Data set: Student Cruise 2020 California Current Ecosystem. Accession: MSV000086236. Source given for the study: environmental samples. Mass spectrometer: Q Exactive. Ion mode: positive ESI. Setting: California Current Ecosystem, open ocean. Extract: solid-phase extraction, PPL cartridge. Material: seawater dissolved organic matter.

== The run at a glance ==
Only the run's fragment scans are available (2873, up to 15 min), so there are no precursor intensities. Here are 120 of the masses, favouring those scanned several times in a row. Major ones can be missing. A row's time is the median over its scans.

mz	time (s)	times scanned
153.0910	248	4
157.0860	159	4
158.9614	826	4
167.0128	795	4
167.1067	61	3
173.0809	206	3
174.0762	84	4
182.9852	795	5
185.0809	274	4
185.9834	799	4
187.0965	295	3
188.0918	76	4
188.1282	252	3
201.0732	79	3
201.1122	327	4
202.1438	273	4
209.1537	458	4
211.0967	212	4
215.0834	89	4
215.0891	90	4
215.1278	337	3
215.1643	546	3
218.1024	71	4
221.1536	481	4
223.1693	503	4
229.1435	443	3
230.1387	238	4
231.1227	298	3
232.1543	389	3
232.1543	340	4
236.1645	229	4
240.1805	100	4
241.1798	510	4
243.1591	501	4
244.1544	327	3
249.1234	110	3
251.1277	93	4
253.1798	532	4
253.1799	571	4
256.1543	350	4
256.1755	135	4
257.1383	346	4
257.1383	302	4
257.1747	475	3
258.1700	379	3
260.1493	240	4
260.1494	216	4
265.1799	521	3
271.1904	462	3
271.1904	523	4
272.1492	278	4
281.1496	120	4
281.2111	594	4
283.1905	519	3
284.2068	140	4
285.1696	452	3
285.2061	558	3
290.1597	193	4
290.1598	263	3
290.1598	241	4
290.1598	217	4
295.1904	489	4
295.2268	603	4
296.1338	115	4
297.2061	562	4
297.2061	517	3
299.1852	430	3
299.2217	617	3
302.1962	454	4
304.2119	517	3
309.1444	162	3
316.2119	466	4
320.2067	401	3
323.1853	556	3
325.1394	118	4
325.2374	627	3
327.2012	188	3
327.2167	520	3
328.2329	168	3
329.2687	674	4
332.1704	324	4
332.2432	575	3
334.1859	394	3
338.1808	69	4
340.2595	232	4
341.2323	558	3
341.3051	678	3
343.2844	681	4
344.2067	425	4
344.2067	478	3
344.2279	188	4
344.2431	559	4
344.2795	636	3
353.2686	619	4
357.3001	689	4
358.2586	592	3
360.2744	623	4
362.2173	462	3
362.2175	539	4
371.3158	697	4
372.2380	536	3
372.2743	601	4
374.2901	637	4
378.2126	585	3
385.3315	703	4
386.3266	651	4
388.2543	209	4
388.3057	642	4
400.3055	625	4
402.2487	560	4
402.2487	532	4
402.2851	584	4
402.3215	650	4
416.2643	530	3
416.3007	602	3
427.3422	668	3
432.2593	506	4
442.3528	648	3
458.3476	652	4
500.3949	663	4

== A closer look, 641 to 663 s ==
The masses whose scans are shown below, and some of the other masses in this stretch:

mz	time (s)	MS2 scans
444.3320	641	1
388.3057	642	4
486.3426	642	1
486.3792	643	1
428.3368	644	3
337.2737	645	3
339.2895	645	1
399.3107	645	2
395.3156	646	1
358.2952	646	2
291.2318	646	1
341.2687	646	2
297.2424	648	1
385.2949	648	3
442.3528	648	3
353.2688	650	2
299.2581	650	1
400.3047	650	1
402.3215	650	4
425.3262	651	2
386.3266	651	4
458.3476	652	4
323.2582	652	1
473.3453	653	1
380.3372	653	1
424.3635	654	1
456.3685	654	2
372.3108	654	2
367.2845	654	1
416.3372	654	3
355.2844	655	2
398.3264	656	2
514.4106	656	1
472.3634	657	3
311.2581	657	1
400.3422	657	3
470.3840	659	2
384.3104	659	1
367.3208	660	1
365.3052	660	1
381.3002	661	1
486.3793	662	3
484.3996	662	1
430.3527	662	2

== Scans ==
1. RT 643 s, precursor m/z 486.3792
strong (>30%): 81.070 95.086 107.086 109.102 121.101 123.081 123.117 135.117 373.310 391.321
The ion is C27H52NO6+. (p = 0.97).
Assigned peaks: 81.070 = C6H9+; 95.086 = C7H11+; 107.086 = C8H11+; 109.102 = C8H13+; 373.310 = C25H41O2+; 391.321 = C25H43O3+

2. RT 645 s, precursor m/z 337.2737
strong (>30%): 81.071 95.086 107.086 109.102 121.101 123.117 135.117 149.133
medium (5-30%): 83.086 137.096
The ion is C21H37O3+. (p = 1.00).
Assigned peaks: 81.071 = C6H9+; 83.086 = C6H11+; 95.086 = C7H11+; 107.086 = C8H11+; 109.102 = C8H13+; 149.133 = C11H17+

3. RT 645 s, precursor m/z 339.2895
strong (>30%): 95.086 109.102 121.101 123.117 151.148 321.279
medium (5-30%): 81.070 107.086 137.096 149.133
The ion is C21H39O3+. (p = 0.99).
Assigned peaks: 81.070 = C6H9+; 95.086 = C7H11+; 107.086 = C8H11+; 109.102 = C8H13+; 149.133 = C11H17+; 151.148 = C11H19+

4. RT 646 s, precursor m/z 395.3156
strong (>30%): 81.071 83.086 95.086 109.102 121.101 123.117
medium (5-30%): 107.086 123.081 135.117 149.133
The ion is C24H43O4+. (p = 0.98).
Assigned peaks: 81.071 = C6H9+; 83.086 = C6H11+; 95.086 = C7H11+; 107.086 = C8H11+; 109.102 = C8H13+; 149.133 = C11H17+

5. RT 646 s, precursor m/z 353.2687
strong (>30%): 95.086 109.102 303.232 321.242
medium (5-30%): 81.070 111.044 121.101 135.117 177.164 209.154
The ion is C21H37O4+. (p = 0.99).
Assigned peaks: 81.070 = C6H9+; 95.086 = C7H11+; 109.102 = C8H13+; 111.044 = C6H7O2+; 177.164 = C13H21+; 209.154 = C13H21O2+

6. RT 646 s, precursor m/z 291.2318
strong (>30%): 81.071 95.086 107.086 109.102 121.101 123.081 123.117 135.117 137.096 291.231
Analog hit: b-Caryophyllene oxide | C=C1CCC2OC2(C)CCC2C1CC2(C)C | [M+H]+ | delta +70.0419 | +C4H6O. Likely C19H30O2, observed as [M+H]+. Treat the relationship as a lead only.
Assigned peaks: 81.071 = C6H9+; 95.086 = C7H11+; 107.086 = C8H11+; 109.102 = C8H13+; 291.231 = precursor

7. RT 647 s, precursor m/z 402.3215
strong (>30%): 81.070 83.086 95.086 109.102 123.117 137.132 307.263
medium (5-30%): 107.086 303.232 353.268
Likely formula C22H40O5 ([M+NH4]+, ion C22H44NO5+). (p = 0.96).
Assigned peaks: 81.070 = C6H9+; 83.086 = C6H11+; 95.086 = C7H11+; 107.086 = C8H11+; 109.102 = C8H13+; 137.132 = C10H17+

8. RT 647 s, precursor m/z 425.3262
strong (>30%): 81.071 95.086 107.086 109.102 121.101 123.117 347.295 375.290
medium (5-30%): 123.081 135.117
Likely formula C25H44O5 ([M+H]+, ion C25H45O5+). (p = 0.89). Class: Prenol lipids.
Assigned peaks: 81.071 = C6H9+; 95.086 = C7H11+; 107.086 = C8H11+; 109.102 = C8H13+; 347.295 = C23H39O2+ (loss of C2H6O3); 375.290 = C24H39O3+

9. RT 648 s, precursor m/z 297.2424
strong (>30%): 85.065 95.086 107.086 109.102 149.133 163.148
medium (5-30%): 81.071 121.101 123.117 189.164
The ion is C18H33O3+. (p = 1.00).
Assigned peaks: 81.071 = C6H9+; 85.065 = C5H9O+; 95.086 = C7H11+; 107.086 = C8H11+; 109.102 = C8H13+; 149.133 = C11H17+; 163.148 = C12H19+

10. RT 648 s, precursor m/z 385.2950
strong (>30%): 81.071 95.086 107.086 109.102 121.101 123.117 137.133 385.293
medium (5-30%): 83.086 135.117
Comes out with scan 7, and together they fit one molecule, C22H40O5, as [M+NH4]+ there and [M+H]+ here. That would make the ion C22H41O5+.
Assigned peaks: 81.071 = C6H9+; 83.086 = C6H11+; 95.086 = C7H11+; 107.086 = C8H11+; 109.102 = C8H13+; 137.133 = C10H17+; 385.293 = precursor

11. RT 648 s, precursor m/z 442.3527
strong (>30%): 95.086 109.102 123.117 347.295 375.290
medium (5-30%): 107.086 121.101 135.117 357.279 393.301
Elutes with scan 8, and the two masses fit one molecule, C25H44O5, as [M+H]+ there and [M+NH4]+ here. That would make the ion C25H48NO5+.
Assigned peaks: 95.086 = C7H11+; 107.086 = C8H11+; 109.102 = C8H13+; 347.295 = C23H39O2+; 357.279 = C24H37O2+; 375.290 = C24H39O3+; 393.301 = C24H41O4+

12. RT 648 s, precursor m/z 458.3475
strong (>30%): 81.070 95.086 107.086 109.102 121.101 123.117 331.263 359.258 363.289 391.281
Likely formula C25H44O6 ([M+NH4]+, ion C25H48NO6+). (p = 0.96).
Assigned peaks: 81.070 = C6H9+; 95.086 = C7H11+; 107.086 = C8H11+; 109.102 = C8H13+; 359.258 = C23H35O3+

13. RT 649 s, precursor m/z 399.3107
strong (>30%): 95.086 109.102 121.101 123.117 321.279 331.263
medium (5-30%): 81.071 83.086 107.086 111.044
Likely formula C23H42O5 ([M+H]+, ion C23H43O5+). (p = 0.93).
Assigned peaks: 81.071 = C6H9+; 83.086 = C6H11+; 95.086 = C7H11+; 107.086 = C8H11+; 109.102 = C8H13+; 111.044 = C6H7O2+; 321.279 = C21H37O2+ (loss of C2H6O3)

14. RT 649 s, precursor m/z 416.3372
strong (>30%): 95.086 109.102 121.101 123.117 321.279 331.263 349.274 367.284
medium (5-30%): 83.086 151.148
Likely formula C23H42O5 ([M+NH4]+, ion C23H46NO5+). (p = 0.96).
Assigned peaks: 83.086 = C6H11+; 95.086 = C7H11+; 109.102 = C8H13+; 151.148 = C11H19+; 367.284 = C22H39O4+

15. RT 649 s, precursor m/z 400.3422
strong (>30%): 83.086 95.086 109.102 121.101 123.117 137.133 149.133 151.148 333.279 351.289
Likely formula C23H42O4 ([M+NH4]+, ion C23H46NO4+). (p = 0.96).
Assigned peaks: 83.086 = C6H11+; 95.086 = C7H11+; 109.102 = C8H13+; 137.133 = C10H17+; 149.133 = C11H17+; 151.148 = C11H19+

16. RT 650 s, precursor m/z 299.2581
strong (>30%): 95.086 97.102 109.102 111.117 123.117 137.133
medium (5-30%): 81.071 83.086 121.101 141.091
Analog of FA 18:2; mass difference +18.0106, +H2O. Ion formula C18H35O3+. The scaffold is a hypothesis.
Assigned peaks: 81.071 = C6H9+; 83.086 = C6H11+; 95.086 = C7H11+; 97.102 = C7H13+; 109.102 = C8H13+; 111.117 = C8H15+; 137.133 = C10H17+; 141.091 = C8H13O2+

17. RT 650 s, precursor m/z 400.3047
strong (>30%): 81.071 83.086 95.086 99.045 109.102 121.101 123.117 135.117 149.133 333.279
Best ion formula, uncertain: C22H42NO5+. (p = 0.72).
Assigned peaks: 81.071 = C6H9+; 83.086 = C6H11+; 95.086 = C7H11+; 99.045 = C5H7O2+; 109.102 = C8H13+; 149.133 = C11H17+

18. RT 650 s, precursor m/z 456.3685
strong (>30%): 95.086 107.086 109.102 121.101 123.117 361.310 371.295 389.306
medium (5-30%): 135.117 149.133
The ion is C26H50NO5+. (p = 1.00).
Assigned peaks: 95.086 = C7H11+; 107.086 = C8H11+; 109.102 = C8H13+; 149.133 = C11H17+; 361.310 = C24H41O2+; 371.295 = C25H39O2+; 389.306 = C25H41O3+

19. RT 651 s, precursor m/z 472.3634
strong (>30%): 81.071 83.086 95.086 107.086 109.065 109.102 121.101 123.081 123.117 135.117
Likely formula C26H46O6 ([M+NH4]+, ion C26H50NO6+). (p = 0.92).
Assigned peaks: 81.071 = C6H9+; 83.086 = C6H11+; 95.086 = C7H11+; 107.086 = C8H11+; 109.065 = C7H9O+; 109.102 = C8H13+

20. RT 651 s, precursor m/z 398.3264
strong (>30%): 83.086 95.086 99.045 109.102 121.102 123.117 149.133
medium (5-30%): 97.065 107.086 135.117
The ion is C23H44NO4+. (p = 0.99).
Assigned peaks: 83.086 = C6H11+; 95.086 = C7H11+; 97.065 = C6H9O+; 99.045 = C5H7O2+; 107.086 = C8H11+; 109.102 = C8H13+; 149.133 = C11H17+

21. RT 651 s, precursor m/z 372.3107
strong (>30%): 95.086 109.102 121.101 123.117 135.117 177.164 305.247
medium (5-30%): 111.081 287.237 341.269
Likely formula C21H38O4 ([M+NH4]+, ion C21H42NO4+). (p = 0.96).
Assigned peaks: 95.086 = C7H11+; 109.102 = C8H13+; 111.081 = C7H11O+; 177.164 = C13H21+

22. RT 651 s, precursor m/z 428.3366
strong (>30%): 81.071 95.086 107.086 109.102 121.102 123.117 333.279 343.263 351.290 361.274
The ion is C24H46NO5+. (p = 0.99).
Assigned peaks: 81.071 = C6H9+; 95.086 = C7H11+; 107.086 = C8H11+; 109.102 = C8H13+; 343.263 = C23H35O2+; 351.290 = C22H39O3+ (loss of C2H7NO2); 361.274 = C23H37O3+

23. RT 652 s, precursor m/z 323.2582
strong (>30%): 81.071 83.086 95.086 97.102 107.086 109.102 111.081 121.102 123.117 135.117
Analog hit: FA 18:2 | [M+H]+ | delta +42.0106 | +C2H2O. That gives C20H34O3 ([M+H]+). Likely change: an acetyl group added. The formula is firmer than the structure.
Assigned peaks: 81.071 = C6H9+; 83.086 = C6H11+; 95.086 = C7H11+; 97.102 = C7H13+; 107.086 = C8H11+; 109.102 = C8H13+; 111.081 = C7H11O+

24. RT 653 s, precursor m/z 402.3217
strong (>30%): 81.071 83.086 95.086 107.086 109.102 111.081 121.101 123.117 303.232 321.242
Likely formula C22H40O5 ([M+NH4]+, ion C22H44NO5+). (p = 0.98).
Assigned peaks: 81.071 = C6H9+; 83.086 = C6H11+; 95.086 = C7H11+; 107.086 = C8H11+; 109.102 = C8H13+; 111.081 = C7H11O+; 303.232 = C20H31O2+; 321.242 = C20H33O3+

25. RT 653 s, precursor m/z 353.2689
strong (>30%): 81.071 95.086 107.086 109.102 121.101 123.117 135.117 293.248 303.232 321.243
The ion is C21H37O4+. (p = 0.99).
Assigned peaks: 81.071 = C6H9+; 95.086 = C7H11+; 107.086 = C8H11+; 109.102 = C8H13+; 293.248 = C19H33O2+ (loss of C2H4O2); 303.232 = C20H31O2+; 321.243 = C20H33O3+ (loss of CH4O)

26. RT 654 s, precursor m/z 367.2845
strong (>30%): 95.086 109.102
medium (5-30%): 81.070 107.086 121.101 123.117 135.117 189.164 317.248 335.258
The ion is C22H39O4+. (p = 0.98).
Assigned peaks: 81.070 = C6H9+; 95.086 = C7H11+; 107.086 = C8H11+; 109.102 = C8H13+; 189.164 = C14H21+; 317.248 = C21H33O2+

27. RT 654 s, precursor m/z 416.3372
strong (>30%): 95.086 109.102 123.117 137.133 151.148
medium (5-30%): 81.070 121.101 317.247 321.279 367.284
Likely formula C23H42O5 ([M+NH4]+, ion C23H46NO5+). (p = 0.95).
Assigned peaks: 81.070 = C6H9+; 95.086 = C7H11+; 109.102 = C8H13+; 137.133 = C10H17+; 151.148 = C11H19+; 321.279 = C21H37O2+

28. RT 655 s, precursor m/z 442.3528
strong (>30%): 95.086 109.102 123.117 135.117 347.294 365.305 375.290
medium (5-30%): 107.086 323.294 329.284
Elutes with scan 8, and together they fit one molecule, C25H44O5, as [M+H]+ there and [M+NH4]+ here. That would make the ion C25H48NO5+.
Assigned peaks: 95.086 = C7H11+; 107.086 = C8H11+; 109.102 = C8H13+; 323.294 = C21H39O2+; 375.290 = C24H39O3+

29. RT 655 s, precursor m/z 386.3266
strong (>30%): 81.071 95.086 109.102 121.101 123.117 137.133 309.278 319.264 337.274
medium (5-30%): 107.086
Likely formula C22H40O4 ([M+NH4]+, ion C22H44NO4+). (p = 0.92).
Assigned peaks: 81.071 = C6H9+; 95.086 = C7H11+; 107.086 = C8H11+; 109.102 = C8H13+; 137.133 = C10H17+; 319.264 = C21H35O2+

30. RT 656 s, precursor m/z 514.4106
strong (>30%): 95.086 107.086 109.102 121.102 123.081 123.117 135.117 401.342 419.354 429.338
The ion is C29H56NO6+. (p = 0.97).
Assigned peaks: 95.086 = C7H11+; 107.086 = C8H11+; 109.102 = C8H13+; 401.342 = C27H45O2+; 419.354 = C27H47O3+; 429.338 = C28H45O3+

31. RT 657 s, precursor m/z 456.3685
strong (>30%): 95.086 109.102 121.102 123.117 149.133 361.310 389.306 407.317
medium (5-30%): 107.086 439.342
The ion is C26H50NO5+. (p = 1.00).
Assigned peaks: 95.086 = C7H11+; 107.086 = C8H11+; 109.102 = C8H13+; 149.133 = C11H17+; 361.310 = C24H41O2+; 389.306 = C25H41O3+; 407.317 = C25H43O4+; 439.342 = C26H47O5+ (loss of NH3)

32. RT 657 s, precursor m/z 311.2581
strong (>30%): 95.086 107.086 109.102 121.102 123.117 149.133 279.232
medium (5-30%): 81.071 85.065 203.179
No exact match. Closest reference: FA 18:2;O ([M+H]+ 297.2424), shifted by +14.0157 (+CH2). Formula C19H34O3, [M+H]+. Likely change: one more CH2 (methylated form or homolog). Treat the relationship as a lead only.
Assigned peaks: 81.071 = C6H9+; 85.065 = C5H9O+; 95.086 = C7H11+; 107.086 = C8H11+; 109.102 = C8H13+; 149.133 = C11H17+; 279.232 = C18H31O2+ (loss of CH4O)

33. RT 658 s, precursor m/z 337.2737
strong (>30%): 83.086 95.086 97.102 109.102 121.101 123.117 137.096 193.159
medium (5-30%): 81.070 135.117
The ion is C21H37O3+. (p = 1.00).
Assigned peaks: 81.070 = C6H9+; 83.086 = C6H11+; 95.086 = C7H11+; 97.102 = C7H13+; 109.102 = C8H13+; 193.159 = C13H21O+

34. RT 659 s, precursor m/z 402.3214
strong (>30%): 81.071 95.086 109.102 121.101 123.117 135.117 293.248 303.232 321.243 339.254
Likely formula C22H40O5 ([M+NH4]+, ion C22H44NO5+). (p = 0.98).
Assigned peaks: 81.071 = C6H9+; 95.086 = C7H11+; 109.102 = C8H13+; 293.248 = C19H33O2+; 303.232 = C20H31O2+; 321.243 = C20H33O3+; 339.254 = C20H35O4+

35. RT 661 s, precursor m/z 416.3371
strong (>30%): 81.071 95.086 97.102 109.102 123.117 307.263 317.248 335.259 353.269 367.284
Likely formula C23H42O5 ([M+NH4]+, ion C23H46NO5+). (p = 0.97).
Assigned peaks: 81.071 = C6H9+; 95.086 = C7H11+; 97.102 = C7H13+; 109.102 = C8H13+; 317.248 = C21H33O2+; 335.259 = C21H35O3+; 353.269 = C21H37O4+

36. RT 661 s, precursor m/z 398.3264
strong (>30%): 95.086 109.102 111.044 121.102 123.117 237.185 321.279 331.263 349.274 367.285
Likely formula C23H40O4 ([M+NH4]+, ion C23H44NO4+). (p = 0.98).
Assigned peaks: 95.086 = C7H11+; 109.102 = C8H13+; 111.044 = C6H7O2+; 237.185 = C15H25O2+; 321.279 = C21H37O2+ (loss of C2H7NO2); 349.274 = C22H37O3+; 367.285 = C22H39O4+ (loss of CH5N)

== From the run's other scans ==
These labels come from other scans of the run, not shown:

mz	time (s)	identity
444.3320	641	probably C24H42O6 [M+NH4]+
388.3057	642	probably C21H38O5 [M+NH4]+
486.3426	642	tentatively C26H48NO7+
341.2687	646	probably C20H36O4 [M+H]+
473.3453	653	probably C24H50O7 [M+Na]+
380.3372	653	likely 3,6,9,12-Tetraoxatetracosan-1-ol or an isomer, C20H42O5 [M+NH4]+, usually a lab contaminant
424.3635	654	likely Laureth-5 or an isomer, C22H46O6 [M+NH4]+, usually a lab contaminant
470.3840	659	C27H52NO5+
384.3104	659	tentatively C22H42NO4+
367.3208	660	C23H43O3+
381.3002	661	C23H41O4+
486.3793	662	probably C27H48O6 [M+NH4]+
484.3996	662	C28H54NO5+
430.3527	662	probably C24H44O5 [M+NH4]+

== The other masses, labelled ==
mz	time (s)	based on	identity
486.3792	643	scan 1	C27H52NO6+
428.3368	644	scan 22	C24H46NO5+
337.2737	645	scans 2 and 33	C21H37O3+
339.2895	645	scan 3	C21H39O3+
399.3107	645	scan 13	probably C23H42O5 [M+H]+
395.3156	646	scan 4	C24H43O4+
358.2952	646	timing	probably [M+NH4]+ of the molecule that gives 341.2687 (C20H36O4)
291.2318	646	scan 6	probably C19H30O2 [M+H]+
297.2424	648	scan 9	C18H33O3+
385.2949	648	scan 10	probably C22H40O5 [M+H]+
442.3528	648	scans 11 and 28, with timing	probably [M+NH4]+ of the molecule that gives 425.3262 (C25H44O5)
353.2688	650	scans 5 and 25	C21H37O4+
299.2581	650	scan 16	C18H35O3+
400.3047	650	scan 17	tentatively C22H42NO5+
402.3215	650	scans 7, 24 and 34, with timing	probably [M+NH4]+ of the molecule that gives 385.2949 (C22H40O5)
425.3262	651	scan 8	probably C25H44O5 [M+H]+
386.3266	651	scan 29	probably C22H40O4 [M+NH4]+
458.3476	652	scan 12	probably C25H44O6 [M+NH4]+
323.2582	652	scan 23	probably C20H34O3 [M+H]+
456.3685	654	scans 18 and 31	C26H50NO5+
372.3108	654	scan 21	probably C21H38O4 [M+NH4]+
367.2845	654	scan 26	C22H39O4+
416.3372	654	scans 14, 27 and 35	probably C23H42O5 [M+NH4]+
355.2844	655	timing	probably [M+H]+ of the molecule that gives 372.3108 (C21H38O4)
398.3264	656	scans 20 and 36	probably C23H40O4 [M+NH4]+
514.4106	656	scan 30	C29H56NO6+
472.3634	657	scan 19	probably C26H46O6 [M+NH4]+
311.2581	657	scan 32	probably C19H34O3 [M+H]+
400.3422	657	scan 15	probably C23H42O4 [M+NH4]+
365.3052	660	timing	probably [M+H-H2O]+ of the molecule that gives 400.3422 (C23H42O4)

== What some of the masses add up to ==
- At 646 s, 2 masses probably come from one molecule, C20H36O4: 341.2687 [M+H]+ and 358.2952 [M+NH4]+.
- At 648 s, 2 masses probably come from one molecule, C22H40O5: 385.2949 [M+H]+ and 402.3215 [M+NH4]+.
- At 651 s, 2 masses probably come from one molecule, C25H44O5: 425.3262 [M+H]+ and 442.3528 [M+NH4]+.
- At 654 s, 2 masses probably come from one molecule, C21H38O4: 372.3108 [M+NH4]+ and 355.2844 [M+H]+.
- At 657 s, 2 masses probably come from one molecule, C23H42O4: 400.3422 [M+NH4]+ and 365.3052 [M+H-H2O]+.